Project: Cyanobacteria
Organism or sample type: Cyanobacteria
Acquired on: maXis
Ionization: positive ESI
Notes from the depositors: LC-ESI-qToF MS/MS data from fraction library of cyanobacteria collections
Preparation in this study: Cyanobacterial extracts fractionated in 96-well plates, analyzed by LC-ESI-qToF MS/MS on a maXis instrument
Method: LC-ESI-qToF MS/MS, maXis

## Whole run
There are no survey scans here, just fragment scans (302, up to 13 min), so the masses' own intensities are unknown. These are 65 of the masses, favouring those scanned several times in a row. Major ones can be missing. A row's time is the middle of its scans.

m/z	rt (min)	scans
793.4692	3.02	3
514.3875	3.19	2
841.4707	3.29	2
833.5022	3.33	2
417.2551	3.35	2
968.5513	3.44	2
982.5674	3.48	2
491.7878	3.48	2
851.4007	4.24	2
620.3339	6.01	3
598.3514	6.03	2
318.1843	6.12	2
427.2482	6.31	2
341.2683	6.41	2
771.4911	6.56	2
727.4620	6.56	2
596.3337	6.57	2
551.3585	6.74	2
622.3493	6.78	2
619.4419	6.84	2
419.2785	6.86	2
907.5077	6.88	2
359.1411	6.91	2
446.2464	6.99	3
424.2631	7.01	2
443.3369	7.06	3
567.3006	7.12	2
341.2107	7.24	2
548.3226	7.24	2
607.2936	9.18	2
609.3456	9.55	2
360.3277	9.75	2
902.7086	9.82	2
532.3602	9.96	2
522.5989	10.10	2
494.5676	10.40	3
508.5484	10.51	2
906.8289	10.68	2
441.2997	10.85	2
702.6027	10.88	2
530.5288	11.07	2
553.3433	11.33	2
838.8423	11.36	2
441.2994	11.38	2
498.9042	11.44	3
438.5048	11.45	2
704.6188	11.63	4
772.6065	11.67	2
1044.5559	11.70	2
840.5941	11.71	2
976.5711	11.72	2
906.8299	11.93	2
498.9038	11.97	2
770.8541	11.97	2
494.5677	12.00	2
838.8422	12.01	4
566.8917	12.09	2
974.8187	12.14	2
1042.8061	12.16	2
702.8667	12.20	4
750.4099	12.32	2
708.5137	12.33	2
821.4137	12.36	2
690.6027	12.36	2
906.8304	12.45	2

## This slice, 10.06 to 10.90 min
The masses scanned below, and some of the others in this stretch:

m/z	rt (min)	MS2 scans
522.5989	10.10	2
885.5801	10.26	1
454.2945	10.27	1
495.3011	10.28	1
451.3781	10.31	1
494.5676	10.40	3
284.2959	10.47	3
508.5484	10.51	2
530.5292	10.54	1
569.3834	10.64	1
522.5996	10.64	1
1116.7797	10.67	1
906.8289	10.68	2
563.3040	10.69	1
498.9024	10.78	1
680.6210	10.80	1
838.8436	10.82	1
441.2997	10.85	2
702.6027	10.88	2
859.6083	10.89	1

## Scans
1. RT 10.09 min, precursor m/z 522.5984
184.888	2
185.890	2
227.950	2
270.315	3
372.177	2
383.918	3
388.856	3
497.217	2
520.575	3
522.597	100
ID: Ion formula probably C36H76N+. A better scan would help confirm this.

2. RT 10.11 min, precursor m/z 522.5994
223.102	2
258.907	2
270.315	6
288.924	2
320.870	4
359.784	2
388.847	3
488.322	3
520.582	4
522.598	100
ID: Ion formula probably C36H76N+. A better scan would help confirm this.

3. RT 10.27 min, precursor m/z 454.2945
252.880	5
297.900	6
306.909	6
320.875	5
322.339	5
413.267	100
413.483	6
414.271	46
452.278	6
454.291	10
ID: Ion formula probably C21H45NO7P+. Estimated probability 0.52.
Peaks:
413.267 C19H42O7P+
454.291 C21H45NO7P+ precursor

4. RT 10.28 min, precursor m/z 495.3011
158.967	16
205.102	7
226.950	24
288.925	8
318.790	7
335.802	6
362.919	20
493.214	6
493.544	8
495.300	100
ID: Ion formula C29H45NaO3P+; adduct and structure open. This ion alone may not settle the call.

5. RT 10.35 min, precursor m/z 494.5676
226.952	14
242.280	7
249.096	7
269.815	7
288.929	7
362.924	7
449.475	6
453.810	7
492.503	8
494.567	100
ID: Ion formula probably C34H72N+. A better scan would help confirm this.

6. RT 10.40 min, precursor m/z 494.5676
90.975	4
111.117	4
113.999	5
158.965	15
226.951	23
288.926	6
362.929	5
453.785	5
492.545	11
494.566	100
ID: Ion formula probably C34H72N+. A better scan would help confirm this.

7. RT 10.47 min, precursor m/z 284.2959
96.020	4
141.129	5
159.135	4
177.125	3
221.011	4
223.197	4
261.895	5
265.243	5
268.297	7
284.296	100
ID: Ion formula probably C18H38NO+.

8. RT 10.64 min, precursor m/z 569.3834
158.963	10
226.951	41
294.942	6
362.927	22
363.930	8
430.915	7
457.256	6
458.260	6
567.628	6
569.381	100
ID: Ion formula probably C33H54NaO6+. This ion alone may not settle the call.

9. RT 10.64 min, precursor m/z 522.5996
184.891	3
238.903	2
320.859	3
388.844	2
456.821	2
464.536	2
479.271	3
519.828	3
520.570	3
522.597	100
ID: Ion formula probably C36H76N+. A better scan would help confirm this.

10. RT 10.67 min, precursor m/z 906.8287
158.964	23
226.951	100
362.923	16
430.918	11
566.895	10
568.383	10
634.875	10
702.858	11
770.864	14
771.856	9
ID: Reads as salt cluster ion. A better scan would help confirm this. Estimated probability 0.88.

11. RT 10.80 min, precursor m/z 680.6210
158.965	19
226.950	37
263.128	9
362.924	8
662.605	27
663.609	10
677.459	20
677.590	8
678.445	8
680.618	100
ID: Ion formula probably C42H82NO5+.

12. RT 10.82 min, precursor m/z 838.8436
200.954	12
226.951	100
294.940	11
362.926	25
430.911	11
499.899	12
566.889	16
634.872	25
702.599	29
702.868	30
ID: Reads as salt cluster ion. A better scan would help confirm this. Estimated probability 0.91.

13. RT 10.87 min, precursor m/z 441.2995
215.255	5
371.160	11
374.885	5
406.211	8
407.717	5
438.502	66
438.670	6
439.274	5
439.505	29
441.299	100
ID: Ion formula probably C26H42NaO4+.

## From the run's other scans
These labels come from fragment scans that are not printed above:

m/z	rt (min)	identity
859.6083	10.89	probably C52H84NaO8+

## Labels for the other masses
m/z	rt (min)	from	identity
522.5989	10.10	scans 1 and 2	tentatively C36H76N+
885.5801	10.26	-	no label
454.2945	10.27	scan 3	tentatively C21H45NO7P+
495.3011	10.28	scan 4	probably C29H45NaO3P+
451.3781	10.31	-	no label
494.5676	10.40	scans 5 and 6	tentatively C34H72N+
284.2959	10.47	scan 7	tentatively C18H38NO+
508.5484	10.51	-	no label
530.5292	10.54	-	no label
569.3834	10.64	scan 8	tentatively C33H54NaO6+
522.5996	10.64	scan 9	tentatively C36H76N+
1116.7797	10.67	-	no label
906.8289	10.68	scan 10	probably a salt cluster ion
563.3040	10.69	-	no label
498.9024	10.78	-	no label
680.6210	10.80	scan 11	tentatively C42H82NO5+
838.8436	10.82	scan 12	probably a salt cluster ion
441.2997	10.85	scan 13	tentatively C26H42NaO4+
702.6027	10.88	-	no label